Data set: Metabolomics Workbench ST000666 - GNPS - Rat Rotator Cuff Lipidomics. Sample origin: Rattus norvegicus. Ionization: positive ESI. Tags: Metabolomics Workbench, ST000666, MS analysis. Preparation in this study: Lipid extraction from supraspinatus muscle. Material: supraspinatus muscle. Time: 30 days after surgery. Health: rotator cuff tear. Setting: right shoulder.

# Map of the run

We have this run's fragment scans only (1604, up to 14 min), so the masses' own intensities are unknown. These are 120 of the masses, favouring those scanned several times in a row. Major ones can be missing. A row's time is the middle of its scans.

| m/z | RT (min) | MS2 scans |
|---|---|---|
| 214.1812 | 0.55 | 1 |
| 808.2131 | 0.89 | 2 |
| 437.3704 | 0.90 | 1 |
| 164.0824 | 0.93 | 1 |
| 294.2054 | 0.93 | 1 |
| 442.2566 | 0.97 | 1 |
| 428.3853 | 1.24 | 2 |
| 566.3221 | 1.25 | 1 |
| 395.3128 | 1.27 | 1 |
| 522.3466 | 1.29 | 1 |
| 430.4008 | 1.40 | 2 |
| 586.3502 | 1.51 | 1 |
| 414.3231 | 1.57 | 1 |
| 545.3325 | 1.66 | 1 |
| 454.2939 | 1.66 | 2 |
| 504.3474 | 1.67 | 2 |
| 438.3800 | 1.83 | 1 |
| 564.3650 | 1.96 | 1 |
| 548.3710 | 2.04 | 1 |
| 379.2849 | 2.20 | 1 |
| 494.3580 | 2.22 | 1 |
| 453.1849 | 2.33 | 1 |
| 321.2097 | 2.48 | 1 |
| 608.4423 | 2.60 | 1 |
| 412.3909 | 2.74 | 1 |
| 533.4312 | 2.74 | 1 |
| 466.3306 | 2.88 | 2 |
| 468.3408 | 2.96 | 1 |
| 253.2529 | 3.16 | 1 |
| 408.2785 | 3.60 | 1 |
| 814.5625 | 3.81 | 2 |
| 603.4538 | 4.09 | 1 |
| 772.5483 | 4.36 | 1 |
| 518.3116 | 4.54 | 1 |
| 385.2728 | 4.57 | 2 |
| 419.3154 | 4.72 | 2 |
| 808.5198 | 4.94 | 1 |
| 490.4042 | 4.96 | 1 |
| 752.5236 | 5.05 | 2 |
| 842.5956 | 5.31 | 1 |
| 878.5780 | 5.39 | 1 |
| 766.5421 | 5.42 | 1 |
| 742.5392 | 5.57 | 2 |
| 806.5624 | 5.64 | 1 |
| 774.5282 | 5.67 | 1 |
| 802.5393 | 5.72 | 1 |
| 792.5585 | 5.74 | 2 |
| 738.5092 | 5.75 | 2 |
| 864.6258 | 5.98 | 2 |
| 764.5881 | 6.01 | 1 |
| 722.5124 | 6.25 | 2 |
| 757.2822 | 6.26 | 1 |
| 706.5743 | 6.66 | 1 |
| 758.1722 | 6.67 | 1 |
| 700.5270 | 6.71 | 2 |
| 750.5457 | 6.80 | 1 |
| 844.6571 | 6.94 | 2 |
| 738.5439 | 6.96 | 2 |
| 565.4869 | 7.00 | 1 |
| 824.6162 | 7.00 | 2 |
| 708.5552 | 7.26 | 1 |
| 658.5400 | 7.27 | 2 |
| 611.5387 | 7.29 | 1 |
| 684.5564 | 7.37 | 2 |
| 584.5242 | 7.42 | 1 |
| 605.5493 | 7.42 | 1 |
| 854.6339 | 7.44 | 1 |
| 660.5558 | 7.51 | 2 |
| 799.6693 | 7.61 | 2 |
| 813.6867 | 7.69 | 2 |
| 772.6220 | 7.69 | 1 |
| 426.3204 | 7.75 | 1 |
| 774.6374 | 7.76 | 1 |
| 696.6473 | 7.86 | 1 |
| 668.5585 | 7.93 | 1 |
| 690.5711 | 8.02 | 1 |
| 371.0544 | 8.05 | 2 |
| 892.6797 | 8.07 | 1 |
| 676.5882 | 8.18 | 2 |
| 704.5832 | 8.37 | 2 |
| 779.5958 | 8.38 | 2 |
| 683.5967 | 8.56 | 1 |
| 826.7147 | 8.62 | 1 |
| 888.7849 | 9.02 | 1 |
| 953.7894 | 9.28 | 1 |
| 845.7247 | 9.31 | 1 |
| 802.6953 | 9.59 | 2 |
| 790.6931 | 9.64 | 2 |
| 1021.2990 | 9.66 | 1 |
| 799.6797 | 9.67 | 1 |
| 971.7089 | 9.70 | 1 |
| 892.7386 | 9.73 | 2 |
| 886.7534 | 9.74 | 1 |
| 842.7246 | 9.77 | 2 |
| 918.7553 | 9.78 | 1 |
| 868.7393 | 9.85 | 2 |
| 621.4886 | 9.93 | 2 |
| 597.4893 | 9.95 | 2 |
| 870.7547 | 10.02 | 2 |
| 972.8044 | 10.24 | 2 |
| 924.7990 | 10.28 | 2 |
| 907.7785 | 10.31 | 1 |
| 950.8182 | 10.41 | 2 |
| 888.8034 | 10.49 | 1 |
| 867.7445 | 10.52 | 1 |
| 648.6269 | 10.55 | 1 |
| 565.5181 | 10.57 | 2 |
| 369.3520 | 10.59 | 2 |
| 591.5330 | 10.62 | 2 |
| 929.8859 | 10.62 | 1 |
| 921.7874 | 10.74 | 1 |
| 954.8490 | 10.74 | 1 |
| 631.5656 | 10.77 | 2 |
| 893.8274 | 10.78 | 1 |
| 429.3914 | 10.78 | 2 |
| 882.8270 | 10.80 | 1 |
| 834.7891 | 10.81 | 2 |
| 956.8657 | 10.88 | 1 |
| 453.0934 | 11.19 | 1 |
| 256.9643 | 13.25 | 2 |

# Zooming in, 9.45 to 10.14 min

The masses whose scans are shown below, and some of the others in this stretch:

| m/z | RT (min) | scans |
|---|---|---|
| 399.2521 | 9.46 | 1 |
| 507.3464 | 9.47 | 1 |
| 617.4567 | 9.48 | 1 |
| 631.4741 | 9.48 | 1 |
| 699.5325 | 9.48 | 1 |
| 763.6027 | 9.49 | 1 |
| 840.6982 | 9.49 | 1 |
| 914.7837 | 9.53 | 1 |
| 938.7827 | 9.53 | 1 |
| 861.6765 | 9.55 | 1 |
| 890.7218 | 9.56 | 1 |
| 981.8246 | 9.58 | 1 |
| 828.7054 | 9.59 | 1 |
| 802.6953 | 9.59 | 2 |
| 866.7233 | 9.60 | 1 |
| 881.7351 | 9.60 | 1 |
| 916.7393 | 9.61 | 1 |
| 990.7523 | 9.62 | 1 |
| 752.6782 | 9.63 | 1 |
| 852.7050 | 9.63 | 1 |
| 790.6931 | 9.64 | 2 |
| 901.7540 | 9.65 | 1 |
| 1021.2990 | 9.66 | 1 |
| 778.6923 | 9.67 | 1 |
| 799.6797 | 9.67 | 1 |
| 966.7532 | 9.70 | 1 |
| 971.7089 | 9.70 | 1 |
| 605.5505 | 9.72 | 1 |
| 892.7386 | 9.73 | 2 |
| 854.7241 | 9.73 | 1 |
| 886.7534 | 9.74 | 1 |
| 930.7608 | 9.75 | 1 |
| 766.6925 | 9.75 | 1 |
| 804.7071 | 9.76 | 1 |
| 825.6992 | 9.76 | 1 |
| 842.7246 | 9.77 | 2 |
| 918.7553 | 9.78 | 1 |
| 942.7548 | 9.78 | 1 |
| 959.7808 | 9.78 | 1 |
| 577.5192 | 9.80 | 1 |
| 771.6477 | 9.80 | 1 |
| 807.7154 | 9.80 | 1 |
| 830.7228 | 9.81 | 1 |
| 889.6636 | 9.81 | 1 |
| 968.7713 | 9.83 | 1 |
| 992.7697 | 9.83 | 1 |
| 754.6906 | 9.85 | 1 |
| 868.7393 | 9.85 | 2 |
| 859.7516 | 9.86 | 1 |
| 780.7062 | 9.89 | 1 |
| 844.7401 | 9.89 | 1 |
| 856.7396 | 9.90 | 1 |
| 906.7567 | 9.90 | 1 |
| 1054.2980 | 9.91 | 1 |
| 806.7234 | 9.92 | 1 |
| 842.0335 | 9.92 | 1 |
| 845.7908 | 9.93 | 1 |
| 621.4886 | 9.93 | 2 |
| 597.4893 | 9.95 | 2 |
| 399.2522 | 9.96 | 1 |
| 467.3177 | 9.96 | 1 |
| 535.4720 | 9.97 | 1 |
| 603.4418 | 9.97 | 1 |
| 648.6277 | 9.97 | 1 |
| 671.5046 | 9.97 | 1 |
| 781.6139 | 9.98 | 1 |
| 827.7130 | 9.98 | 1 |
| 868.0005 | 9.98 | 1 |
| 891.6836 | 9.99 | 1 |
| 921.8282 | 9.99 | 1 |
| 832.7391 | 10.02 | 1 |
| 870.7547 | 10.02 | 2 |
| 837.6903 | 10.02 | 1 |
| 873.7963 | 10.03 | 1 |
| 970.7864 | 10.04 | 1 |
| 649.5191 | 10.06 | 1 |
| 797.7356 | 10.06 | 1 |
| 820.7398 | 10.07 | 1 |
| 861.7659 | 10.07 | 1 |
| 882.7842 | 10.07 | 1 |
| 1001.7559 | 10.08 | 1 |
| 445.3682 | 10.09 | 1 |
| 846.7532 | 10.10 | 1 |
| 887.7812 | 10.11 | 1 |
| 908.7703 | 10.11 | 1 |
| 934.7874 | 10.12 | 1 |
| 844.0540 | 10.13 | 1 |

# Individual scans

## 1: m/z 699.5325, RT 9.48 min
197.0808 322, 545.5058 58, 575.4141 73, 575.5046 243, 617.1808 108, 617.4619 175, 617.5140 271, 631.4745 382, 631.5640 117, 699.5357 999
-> Likely inorganic or metal-containing ion. This scan alone may not settle the call.

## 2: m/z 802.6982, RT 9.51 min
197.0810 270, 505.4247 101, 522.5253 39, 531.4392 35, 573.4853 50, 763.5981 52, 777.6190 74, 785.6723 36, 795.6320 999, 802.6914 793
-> Tentative composition C50H92NO6+. This scan alone may not settle the call.

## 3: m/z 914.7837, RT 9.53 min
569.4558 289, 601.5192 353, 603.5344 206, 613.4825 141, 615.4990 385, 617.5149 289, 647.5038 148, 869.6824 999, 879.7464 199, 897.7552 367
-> Tentative composition C57H104NO7+.
Peak formulas, by exact mass: m/z 897.7552 C57H101O7+ (NH3 lost); m/z 879.7464 C57H99O6+ (H2O + NH3 lost); m/z 617.5149 C39H69O5+; m/z 615.4990 C39H67O5+; m/z 613.4825 C39H65O5+; m/z 603.5344 C39H71O4+; m/z 601.5192 C39H69O4+; m/z 569.4558 C37H61O4+

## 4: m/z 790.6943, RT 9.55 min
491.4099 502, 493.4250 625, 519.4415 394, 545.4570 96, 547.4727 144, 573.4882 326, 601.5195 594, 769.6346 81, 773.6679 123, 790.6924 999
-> [M+NH4]+ of TG 46:3, C49H88O6 (rule-based lipid annotation). Only the total of carbons and double bonds is known.
Peak formulas, by exact mass: m/z 790.6924 precursor; m/z 773.6679 C49H89O6+ (NH3 lost); m/z 601.5195 C39H69O4+ (C10H23NO2 lost); m/z 573.4882 C37H65O4+; m/z 547.4727 C35H63O4+; m/z 545.4570 C35H61O4+; m/z 519.4415 C33H59O4+; m/z 493.4250 C31H57O4+; m/z 491.4099 C31H55O4+

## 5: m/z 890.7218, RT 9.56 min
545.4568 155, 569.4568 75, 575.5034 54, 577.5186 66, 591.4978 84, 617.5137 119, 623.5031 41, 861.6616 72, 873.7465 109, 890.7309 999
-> [M+NH4]+ of TG 54:9, C57H92O6 (rule-based lipid annotation). Only the total of carbons and double bonds is known.
Peak formulas, by exact mass: m/z 890.7309 precursor; m/z 623.5031 C41H67O4+; m/z 617.5137 C39H69O5+; m/z 591.4978 C37H67O5+; m/z 577.5186 C37H69O4+; m/z 575.5034 C37H67O4+; m/z 569.4568 C37H61O4+; m/z 545.4568 C35H61O4+

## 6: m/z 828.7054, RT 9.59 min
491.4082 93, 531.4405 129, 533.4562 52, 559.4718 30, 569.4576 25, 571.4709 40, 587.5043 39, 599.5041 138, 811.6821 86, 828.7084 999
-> Lipid: TG 49:5 (C52H90O6, [M+NH4]+).
Peak formulas, by exact mass: m/z 828.7084 precursor; m/z 811.6821 C52H91O6+ (NH3 lost); m/z 599.5041 C39H67O4+; m/z 587.5043 C38H67O4+; m/z 571.4709 C37H63O4+; m/z 569.4576 C37H61O4+; m/z 559.4718 C36H63O4+; m/z 533.4562 C34H61O4+; m/z 531.4405 C34H59O4+; m/z 491.4082 C31H55O4+

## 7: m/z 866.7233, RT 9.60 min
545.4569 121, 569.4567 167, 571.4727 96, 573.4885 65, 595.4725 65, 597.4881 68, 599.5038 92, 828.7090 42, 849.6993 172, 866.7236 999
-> The ion is C55H96NO6+. Likely class: Glycerolipids.
Peak formulas, by exact mass: m/z 866.7236 precursor; m/z 849.6993 C55H93O6+ (NH3 lost); m/z 828.7090 C52H94NO6+ (C3H2 lost); m/z 599.5038 C39H67O4+; m/z 597.4881 C39H65O4+; m/z 595.4725 C39H63O4+; m/z 573.4885 C37H65O4+; m/z 571.4727 C37H63O4+; m/z 569.4567 C37H61O4+; m/z 545.4569 C35H61O4+

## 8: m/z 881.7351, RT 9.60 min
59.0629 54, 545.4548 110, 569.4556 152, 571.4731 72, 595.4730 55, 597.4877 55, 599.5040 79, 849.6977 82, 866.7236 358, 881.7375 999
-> Tentative composition C55H97N2O6+. This ion alone may not settle the call.
Peak formulas, by exact mass: m/z 881.7375 precursor; m/z 599.5040 C39H67O4+; m/z 597.4877 C39H65O4+; m/z 595.4730 C39H63O4+; m/z 571.4731 C37H63O4+

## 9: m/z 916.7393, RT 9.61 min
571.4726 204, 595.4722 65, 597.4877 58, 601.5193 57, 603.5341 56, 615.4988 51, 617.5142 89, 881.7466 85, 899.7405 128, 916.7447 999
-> The ion is C59H98NO6+.
Peak formulas, by exact mass: m/z 916.7447 precursor; m/z 899.7405 C59H97NO5+•; m/z 617.5142 C39H69O5+; m/z 615.4988 C39H67O5+; m/z 603.5341 C39H71O4+; m/z 601.5193 C39H69O4+; m/z 597.4877 C39H65O4+; m/z 595.4722 C39H63O4+; m/z 571.4726 C37H63O4+

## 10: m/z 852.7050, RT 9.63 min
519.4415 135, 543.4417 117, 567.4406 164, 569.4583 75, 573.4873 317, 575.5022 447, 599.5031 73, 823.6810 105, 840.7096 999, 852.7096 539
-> Tentative composition C54H94NO6+. This scan alone may not settle the call.
Peak formulas, by exact mass: m/z 852.7096 precursor; m/z 823.6810 C53H91O6+ (CH3N lost); m/z 599.5031 C39H67O4+; m/z 575.5022 C37H67O4+; m/z 573.4873 C37H65O4+; m/z 569.4583 C37H61O4+; m/z 567.4406 C37H59O4+; m/z 543.4417 C35H59O4+; m/z 519.4415 C33H59O4+

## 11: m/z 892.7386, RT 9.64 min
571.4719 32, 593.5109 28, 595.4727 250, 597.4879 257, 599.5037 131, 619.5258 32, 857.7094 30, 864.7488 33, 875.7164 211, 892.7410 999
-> Level 3: TG 54:8 | C57H94O6 | [M+NH4]+. Sum composition; the individual chains are not resolved.
Peak formulas, by exact mass: m/z 892.7410 precursor; m/z 875.7164 C57H95O6+ (NH3 lost); m/z 864.7488 C56H98NO5+ (CO lost); m/z 619.5258 C39H71O5+; m/z 599.5037 C39H67O4+; m/z 597.4879 C39H65O4+; m/z 595.4727 C39H63O4+; m/z 593.5109 C37H69O5+; m/z 571.4719 C37H63O4+

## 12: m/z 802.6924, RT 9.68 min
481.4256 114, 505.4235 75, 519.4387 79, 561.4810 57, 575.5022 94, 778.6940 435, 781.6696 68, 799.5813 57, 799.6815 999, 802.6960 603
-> Tentative composition C50H92NO6+.

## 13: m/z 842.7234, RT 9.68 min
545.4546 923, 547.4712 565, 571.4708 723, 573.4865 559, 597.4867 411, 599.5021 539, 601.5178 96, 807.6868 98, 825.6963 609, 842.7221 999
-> Level 3: TG 50:5 | C53H92O6 | [M+NH4]+. Only the total of carbons and double bonds is known.
Peak formulas, by exact mass: m/z 842.7221 precursor; m/z 825.6963 C53H93O6+ (NH3 lost); m/z 807.6868 C53H91O5+ (H2O + NH3 lost); m/z 601.5178 C39H69O4+; m/z 599.5021 C39H67O4+; m/z 597.4867 C39H65O4+; m/z 573.4865 C37H65O4+; m/z 571.4708 C37H63O4+; m/z 547.4712 C35H63O4+; m/z 545.4546 C35H61O4+

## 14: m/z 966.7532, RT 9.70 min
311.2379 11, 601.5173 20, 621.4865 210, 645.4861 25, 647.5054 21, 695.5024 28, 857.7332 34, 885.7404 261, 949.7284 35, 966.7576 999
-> The ion is C63H100NO6+.
Peak formulas, by exact mass: m/z 966.7576 precursor; m/z 949.7284 C63H97O6+ (NH3 lost); m/z 885.7404 C62H95NO2+•; m/z 857.7332 C58H97O4+ (C5H3NO2 lost); m/z 695.5024 C47H67O4+; m/z 647.5054 C43H67O4+; m/z 645.4861 C43H65O4+; m/z 621.4865 C41H65O4+; m/z 601.5173 C39H69O4+; m/z 311.2379 C22H31O+

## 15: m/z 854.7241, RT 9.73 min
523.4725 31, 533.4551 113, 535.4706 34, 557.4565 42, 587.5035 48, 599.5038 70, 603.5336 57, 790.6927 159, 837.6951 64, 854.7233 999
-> The ion is C54H96NO6+.
Peak formulas, by exact mass: m/z 854.7233 precursor; m/z 837.6951 C54H93O6+ (NH3 lost); m/z 790.6927 C49H92NO6+ (C5H4 lost); m/z 603.5336 C39H71O4+; m/z 599.5038 C39H67O4+; m/z 587.5035 C38H67O4+; m/z 557.4565 C36H61O4+; m/z 535.4706 C34H63O4+; m/z 533.4551 C34H61O4+; m/z 523.4725 C33H63O4+

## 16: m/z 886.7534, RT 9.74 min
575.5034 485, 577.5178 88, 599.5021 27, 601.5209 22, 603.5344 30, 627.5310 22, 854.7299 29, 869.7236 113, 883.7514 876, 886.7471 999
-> The ion is C55H100NO7+. This scan alone may not settle the call.

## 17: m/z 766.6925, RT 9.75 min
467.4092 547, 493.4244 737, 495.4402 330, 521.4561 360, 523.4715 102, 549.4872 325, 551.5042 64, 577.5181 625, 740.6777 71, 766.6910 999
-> Lipid: TG 44:1 (C47H88O6, [M+NH4]+). Only the total of carbons and double bonds is known.
Peak formulas, by exact mass: m/z 766.6910 precursor; m/z 740.6777 C45H90NO6+ (C2H2 lost); m/z 577.5181 C37H69O4+ (C10H23NO2 lost); m/z 551.5042 C35H67O4+; m/z 549.4872 C35H65O4+; m/z 523.4715 C33H63O4+; m/z 521.4561 C33H61O4+; m/z 495.4402 C31H59O4+; m/z 493.4244 C31H57O4+; m/z 467.4092 C29H55O4+

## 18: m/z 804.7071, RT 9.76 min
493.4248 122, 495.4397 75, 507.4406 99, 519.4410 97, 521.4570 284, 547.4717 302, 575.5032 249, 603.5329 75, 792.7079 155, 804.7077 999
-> The ion is C50H94NO6+.
Peak formulas, by exact mass: m/z 804.7077 precursor; m/z 603.5329 C39H71O4+; m/z 575.5032 C37H67O4+; m/z 547.4717 C35H63O4+; m/z 521.4570 C33H61O4+; m/z 519.4410 C33H59O4+; m/z 507.4406 C32H59O4+; m/z 495.4397 C31H59O4+; m/z 493.4248 C31H57O4+

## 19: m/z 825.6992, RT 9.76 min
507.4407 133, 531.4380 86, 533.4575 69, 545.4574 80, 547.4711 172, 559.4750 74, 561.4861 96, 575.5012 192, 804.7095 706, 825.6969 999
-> Appears at about the same time as scan 13, and together they fit one molecule, C53H92O6, as [M+NH4]+ there and [M+H]+ here. That would make the ion C53H93O6+.
Peak formulas, by exact mass: m/z 825.6969 precursor; m/z 575.5012 C37H67O4+; m/z 561.4861 C36H65O4+; m/z 559.4750 C36H63O4+; m/z 547.4711 C35H63O4+; m/z 545.4574 C35H61O4+; m/z 533.4575 C34H61O4+; m/z 531.4380 C34H59O4+; m/z 507.4407 C32H59O4+

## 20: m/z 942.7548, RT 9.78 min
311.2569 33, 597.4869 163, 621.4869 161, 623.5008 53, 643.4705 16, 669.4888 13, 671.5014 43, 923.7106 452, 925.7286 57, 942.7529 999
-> triacylglycerol; TG 58:11; C61H96O6; [M+NH4]+. Only the total of carbons and double bonds is known.
Peak formulas, by exact mass: m/z 942.7529 precursor; m/z 925.7286 C61H97O6+ (NH3 lost); m/z 671.5014 C45H67O4+; m/z 623.5008 C41H67O4+; m/z 621.4869 C41H65O4+; m/z 597.4869 C39H65O4+; m/z 311.2569 C19H35O3+

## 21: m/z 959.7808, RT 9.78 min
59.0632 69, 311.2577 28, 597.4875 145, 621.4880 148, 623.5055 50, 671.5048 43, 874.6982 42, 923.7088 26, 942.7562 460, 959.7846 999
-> The ion is C61H103N2O6+. This ion alone may not settle the call.
Peak formulas, by exact mass: m/z 959.7846 precursor; m/z 942.7562 C61H100NO6+ (NH3 lost); m/z 671.5048 C45H67O4+; m/z 623.5055 C41H67O4+; m/z 621.4880 C41H65O4+; m/z 597.4875 C39H65O4+; m/z 311.2577 C19H35O3+

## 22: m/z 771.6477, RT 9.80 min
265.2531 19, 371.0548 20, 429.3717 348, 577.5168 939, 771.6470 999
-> Appears at about the same time as scan 17, and together they fit one molecule, C47H88O6, as [M+NH4]+ there and [M+Na]+ here. Without that clue: Tentative composition C49H87O6+. This scan alone may not settle the call.
Peak formulas, by exact mass: m/z 771.6470 precursor; m/z 577.5168 C37H69O4+ (C12H18O2 lost); m/z 429.3717 C29H49O2+

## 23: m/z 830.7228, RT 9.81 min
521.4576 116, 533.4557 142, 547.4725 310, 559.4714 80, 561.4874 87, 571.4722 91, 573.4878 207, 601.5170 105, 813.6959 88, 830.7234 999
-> Level 3: TG 49:4 | C52H92O6 | [M+NH4]+.
Peak formulas, by exact mass: m/z 830.7234 precursor; m/z 813.6959 C52H93O6+ (NH3 lost); m/z 601.5170 C39H69O4+; m/z 573.4878 C37H65O4+; m/z 571.4722 C37H63O4+; m/z 561.4874 C36H65O4+; m/z 559.4714 C36H63O4+; m/z 547.4725 C35H63O4+; m/z 533.4557 C34H61O4+; m/z 521.4576 C33H61O4+

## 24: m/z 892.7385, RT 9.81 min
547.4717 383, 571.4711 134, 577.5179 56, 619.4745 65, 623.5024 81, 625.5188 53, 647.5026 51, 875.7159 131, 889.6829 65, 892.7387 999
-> [M+NH4]+ of TG 54:8, C57H94O6 (rule-based lipid annotation). Sum composition; the individual chains are not resolved.
Peak formulas, by exact mass: m/z 892.7387 precursor; m/z 875.7159 C57H95O6+ (NH3 lost); m/z 647.5026 C43H67O4+; m/z 625.5188 C41H69O4+; m/z 623.5024 C41H67O4+; m/z 619.4745 C41H63O4+; m/z 577.5179 C37H69O4+; m/z 571.4711 C37H63O4+; m/z 547.4717 C35H63O4+

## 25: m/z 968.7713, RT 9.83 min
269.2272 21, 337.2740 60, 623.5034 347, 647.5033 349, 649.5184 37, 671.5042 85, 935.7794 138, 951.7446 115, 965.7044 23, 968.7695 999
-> triacylglycerol; TG 60:12; C63H98O6; [M+NH4]+. Only the total of carbons and double bonds is known.
Peak formulas, by exact mass: m/z 968.7695 precursor; m/z 951.7446 C63H99O6+ (NH3 lost); m/z 671.5042 C45H67O4+; m/z 649.5184 C43H69O4+; m/z 647.5033 C43H67O4+; m/z 623.5034 C41H67O4+; m/z 337.2740 C21H37O3+; m/z 269.2272 C20H29+

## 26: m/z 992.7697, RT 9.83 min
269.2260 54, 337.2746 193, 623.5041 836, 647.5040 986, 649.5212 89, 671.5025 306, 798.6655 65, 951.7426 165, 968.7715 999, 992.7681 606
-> The ion is C65H102NO6+.
Peak formulas, by exact mass: m/z 992.7681 precursor; m/z 951.7426 C63H99O6+ (C2H3N lost); m/z 671.5025 C45H67O4+; m/z 647.5040 C43H67O4+; m/z 623.5041 C41H67O4+; m/z 337.2746 C21H37O3+; m/z 269.2260 C20H29+

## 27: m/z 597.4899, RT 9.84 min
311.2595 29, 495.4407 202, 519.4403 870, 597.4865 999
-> Neutral losses: C6H6 to 519.4403. Tentative formulas, best first: C39H65O4+ 0.65. Top candidate: [M+H]+ of C39H64O4. If C39H65O4+: peaks explained: 519.4403 C33H59O4+, 495.4407 C31H59O4+. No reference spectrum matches.

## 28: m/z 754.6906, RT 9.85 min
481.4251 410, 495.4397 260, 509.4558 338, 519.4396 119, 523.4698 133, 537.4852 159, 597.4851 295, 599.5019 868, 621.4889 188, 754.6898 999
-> Level 3: TG 43:0 | C46H88O6 | [M+NH4]+. Only the total of carbons and double bonds is known.
Peak formulas, by exact mass: m/z 754.6898 precursor; m/z 537.4852 C34H65O4+; m/z 523.4698 C33H63O4+; m/z 509.4558 C32H61O4+; m/z 495.4397 C31H59O4+; m/z 481.4251 C30H57O4+

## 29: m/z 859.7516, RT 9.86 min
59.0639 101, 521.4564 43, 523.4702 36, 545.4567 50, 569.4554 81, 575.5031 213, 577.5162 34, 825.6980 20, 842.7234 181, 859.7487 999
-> Tentative composition C53H99N2O6+. This ion alone may not settle the call.
Peak formulas, by exact mass: m/z 859.7487 precursor; m/z 842.7234 C53H96NO6+ (NH3 lost); m/z 575.5031 C37H67O4+; m/z 569.4554 C32H61N2O6+; m/z 545.4567 C35H61O4+; m/z 523.4702 C33H63O4+; m/z 521.4564 C33H61O4+

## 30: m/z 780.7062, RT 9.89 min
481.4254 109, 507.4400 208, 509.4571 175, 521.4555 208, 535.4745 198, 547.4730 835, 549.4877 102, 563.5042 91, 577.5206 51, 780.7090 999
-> triacylglycerol; TG 45:1; C48H90O6; [M+NH4]+.
Peak formulas, by exact mass: m/z 780.7090 precursor; m/z 577.5206 C37H69O4+; m/z 563.5042 C36H67O4+; m/z 549.4877 C35H65O4+; m/z 535.4745 C34H63O4+; m/z 521.4555 C33H61O4+; m/z 509.4571 C32H61O4+; m/z 507.4400 C32H59O4+; m/z 481.4254 C30H57O4+

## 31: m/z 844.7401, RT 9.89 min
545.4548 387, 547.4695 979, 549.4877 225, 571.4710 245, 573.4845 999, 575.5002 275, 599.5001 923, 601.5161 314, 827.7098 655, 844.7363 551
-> Lipid: TG 50:4 (C53H94O6, [M+NH4]+). Sum composition; the individual chains are not resolved.
Peak formulas, by exact mass: m/z 844.7363 precursor; m/z 827.7098 C53H95O6+ (NH3 lost); m/z 601.5161 C39H69O4+; m/z 599.5001 C39H67O4+; m/z 575.5002 C37H67O4+; m/z 573.4845 C37H65O4+; m/z 571.4710 C37H63O4+; m/z 549.4877 C35H65O4+; m/z 547.4695 C35H63O4+; m/z 545.4548 C35H61O4+

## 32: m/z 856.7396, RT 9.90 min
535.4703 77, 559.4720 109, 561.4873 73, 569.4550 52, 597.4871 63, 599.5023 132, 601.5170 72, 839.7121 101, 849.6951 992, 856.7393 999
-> The ion is C54H98NO6+.

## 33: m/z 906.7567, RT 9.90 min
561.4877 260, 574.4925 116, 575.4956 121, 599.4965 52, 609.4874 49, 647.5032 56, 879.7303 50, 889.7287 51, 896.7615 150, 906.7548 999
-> Level 3: TG 55:8 | C58H96O6 | [M+NH4]+. Only the total of carbons and double bonds is known.
Peak formulas, by exact mass: m/z 906.7548 precursor; m/z 889.7287 C58H97O6+ (NH3 lost); m/z 879.7303 C56H97NO6+•; m/z 647.5032 C43H67O4+; m/z 609.4874 C40H65O4+; m/z 574.4925 C37H66O4+•; m/z 561.4877 C36H65O4+

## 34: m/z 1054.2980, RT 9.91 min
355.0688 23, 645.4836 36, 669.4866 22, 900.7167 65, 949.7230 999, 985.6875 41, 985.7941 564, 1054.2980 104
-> Likely siloxane background ion. This scan alone may not settle the call.

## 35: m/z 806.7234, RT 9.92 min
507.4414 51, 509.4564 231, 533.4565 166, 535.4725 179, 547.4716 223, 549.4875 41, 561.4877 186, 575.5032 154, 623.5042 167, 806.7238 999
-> triacylglycerol; TG 47:2; C50H92O6; [M+NH4]+.
Peak formulas, by exact mass: m/z 806.7238 precursor; m/z 575.5032 C37H67O4+; m/z 561.4877 C36H65O4+; m/z 549.4875 C35H65O4+; m/z 547.4716 C35H63O4+; m/z 535.4725 C34H63O4+; m/z 533.4565 C34H61O4+; m/z 509.4564 C32H61O4+; m/z 507.4414 C32H59O4+

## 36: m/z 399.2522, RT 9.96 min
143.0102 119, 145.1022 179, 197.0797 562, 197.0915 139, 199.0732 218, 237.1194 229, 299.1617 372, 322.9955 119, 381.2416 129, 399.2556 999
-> Neutral losses: H2O to 381.2416. Formula: undetermined. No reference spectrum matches.

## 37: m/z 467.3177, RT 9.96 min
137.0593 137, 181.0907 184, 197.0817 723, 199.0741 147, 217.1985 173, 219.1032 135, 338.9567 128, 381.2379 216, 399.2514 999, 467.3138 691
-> Formula: undetermined. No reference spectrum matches.

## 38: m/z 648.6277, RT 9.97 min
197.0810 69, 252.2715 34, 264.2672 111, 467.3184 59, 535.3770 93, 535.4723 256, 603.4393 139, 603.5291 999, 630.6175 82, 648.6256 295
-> Tentative composition C42H82NO3+. This scan alone may not settle the call. Some main peaks are unassigned, so the spectrum may be mixed.

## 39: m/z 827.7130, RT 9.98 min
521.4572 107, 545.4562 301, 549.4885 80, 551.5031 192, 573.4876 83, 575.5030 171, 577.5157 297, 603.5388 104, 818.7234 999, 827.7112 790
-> Tentative composition C53H95O6+.

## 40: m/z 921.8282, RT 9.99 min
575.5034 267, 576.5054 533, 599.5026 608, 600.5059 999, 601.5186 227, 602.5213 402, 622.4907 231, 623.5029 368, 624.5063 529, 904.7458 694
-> Tentative composition C61H109O5+.

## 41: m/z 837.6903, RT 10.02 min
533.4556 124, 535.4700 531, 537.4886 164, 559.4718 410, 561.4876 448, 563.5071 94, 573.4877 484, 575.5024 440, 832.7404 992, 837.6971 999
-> Tentative composition C52H94NaO6+. Likely class: Glycerolipids. This ion alone may not settle the call.
Peak formulas, by exact mass: m/z 837.6971 precursor; m/z 537.4886 C34H65O4+

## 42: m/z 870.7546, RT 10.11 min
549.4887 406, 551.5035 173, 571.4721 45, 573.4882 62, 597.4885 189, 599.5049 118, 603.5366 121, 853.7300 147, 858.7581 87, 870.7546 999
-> The ion is C55H100NO6+. Likely class: Glycerolipids.
Peak formulas, by exact mass: m/z 870.7546 precursor; m/z 853.7300 C55H97O6+ (NH3 lost); m/z 603.5366 C39H71O4+; m/z 599.5049 C39H67O4+; m/z 597.4885 C39H65O4+; m/z 573.4882 C37H65O4+; m/z 571.4721 C37H63O4+; m/z 551.5035 C35H67O4+; m/z 549.4887 C35H65O4+

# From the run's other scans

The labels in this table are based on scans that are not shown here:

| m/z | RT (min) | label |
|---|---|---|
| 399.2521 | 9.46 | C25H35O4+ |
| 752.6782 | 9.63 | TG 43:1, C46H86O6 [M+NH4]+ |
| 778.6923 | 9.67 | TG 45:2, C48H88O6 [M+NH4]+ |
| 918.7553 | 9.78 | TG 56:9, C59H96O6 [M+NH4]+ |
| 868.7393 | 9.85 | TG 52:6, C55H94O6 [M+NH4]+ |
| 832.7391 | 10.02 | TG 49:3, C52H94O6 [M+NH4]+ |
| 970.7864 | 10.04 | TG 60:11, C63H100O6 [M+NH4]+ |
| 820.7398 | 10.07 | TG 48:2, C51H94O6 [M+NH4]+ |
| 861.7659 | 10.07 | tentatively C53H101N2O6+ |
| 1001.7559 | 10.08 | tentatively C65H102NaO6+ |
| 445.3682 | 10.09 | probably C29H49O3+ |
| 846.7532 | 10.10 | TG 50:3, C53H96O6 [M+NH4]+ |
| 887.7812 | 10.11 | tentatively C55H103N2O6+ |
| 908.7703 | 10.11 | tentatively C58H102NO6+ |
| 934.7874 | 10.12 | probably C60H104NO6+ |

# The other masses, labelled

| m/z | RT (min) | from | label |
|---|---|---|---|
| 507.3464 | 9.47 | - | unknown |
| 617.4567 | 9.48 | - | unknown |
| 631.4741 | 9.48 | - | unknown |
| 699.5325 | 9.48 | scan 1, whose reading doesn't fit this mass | unknown |
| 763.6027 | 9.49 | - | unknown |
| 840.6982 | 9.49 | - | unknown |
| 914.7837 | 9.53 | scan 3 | tentatively C57H104NO7+ |
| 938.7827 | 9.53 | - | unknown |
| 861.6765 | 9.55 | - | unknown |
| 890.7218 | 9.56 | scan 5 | TG 54:9, C57H92O6 [M+NH4]+ |
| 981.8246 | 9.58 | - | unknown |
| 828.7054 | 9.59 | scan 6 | TG 49:5, C52H90O6 [M+NH4]+ |
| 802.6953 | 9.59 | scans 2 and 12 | tentatively C50H92NO6+ |
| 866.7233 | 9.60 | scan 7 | C55H96NO6+ |
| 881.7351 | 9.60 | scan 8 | tentatively C55H97N2O6+ |
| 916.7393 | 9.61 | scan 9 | C59H98NO6+ |
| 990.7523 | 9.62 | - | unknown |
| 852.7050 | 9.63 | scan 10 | tentatively C54H94NO6+ |
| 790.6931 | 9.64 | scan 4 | TG 46:3, C49H88O6 [M+NH4]+ |
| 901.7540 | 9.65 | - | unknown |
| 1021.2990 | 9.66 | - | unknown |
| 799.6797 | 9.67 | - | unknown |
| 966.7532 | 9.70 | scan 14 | C63H100NO6+ |
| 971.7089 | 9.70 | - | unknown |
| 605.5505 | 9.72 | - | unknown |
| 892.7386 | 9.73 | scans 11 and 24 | TG 54:8, C57H94O6 [M+NH4]+ |
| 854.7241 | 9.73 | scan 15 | C54H96NO6+ |
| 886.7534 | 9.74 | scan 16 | probably C55H100NO7+ |
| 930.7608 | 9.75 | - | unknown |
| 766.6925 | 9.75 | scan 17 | TG 44:1, C47H88O6 [M+NH4]+ |
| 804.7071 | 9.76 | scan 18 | C50H94NO6+ |
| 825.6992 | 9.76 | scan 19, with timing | probably [M+H]+ of the molecule that gives 842.7246 (TG 50:5) |
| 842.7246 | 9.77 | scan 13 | TG 50:5, C53H92O6 [M+NH4]+ |
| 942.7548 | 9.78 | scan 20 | TG 58:11, C61H96O6 [M+NH4]+ |
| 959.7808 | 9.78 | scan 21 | probably C61H103N2O6+ |
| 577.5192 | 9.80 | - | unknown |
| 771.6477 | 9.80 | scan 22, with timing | tentatively C49H87O6+, though it may just be [M+Na]+ of the molecule that gives 766.6925 (TG 44:1) |
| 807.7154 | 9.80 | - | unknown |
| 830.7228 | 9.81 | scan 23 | TG 49:4, C52H92O6 [M+NH4]+ |
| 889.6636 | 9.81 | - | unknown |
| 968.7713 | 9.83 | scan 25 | TG 60:12, C63H98O6 [M+NH4]+ |
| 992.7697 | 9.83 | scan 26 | C65H102NO6+ |
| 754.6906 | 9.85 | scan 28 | TG 43:0, C46H88O6 [M+NH4]+ |
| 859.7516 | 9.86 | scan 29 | tentatively C53H99N2O6+ |
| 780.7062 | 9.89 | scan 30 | TG 45:1, C48H90O6 [M+NH4]+ |
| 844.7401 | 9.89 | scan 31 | TG 50:4, C53H94O6 [M+NH4]+ |
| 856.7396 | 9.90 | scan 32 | probably C54H98NO6+ |
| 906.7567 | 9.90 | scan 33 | TG 55:8, C58H96O6 [M+NH4]+ |
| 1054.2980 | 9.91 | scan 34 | probably a siloxane background ion |
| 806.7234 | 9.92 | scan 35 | TG 47:2, C50H92O6 [M+NH4]+ |
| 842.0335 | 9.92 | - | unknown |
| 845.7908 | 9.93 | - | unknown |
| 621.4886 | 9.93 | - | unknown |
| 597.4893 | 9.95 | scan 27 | unknown |
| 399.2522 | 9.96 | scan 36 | unknown |
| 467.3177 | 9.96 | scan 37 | unknown |
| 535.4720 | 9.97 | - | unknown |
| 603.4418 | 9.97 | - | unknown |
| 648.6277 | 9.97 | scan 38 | tentatively C42H82NO3+ (the spectrum may be mixed) |
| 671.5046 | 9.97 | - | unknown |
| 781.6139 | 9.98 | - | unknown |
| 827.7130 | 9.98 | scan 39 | tentatively C53H95O6+ |
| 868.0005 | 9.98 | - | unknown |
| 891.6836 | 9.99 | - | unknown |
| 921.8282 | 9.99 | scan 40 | tentatively C61H109O5+ |
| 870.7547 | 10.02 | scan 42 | C55H100NO6+ |
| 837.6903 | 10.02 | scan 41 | tentatively C52H94NaO6+ |
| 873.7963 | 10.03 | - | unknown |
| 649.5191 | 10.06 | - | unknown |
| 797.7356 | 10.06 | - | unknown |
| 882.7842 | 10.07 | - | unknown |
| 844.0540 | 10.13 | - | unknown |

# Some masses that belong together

- At 9.77 min, 2 masses probably come from one molecule, TG 50:5 (C53H92O6): 842.7246 [M+NH4]+ and 825.6992 [M+H]+.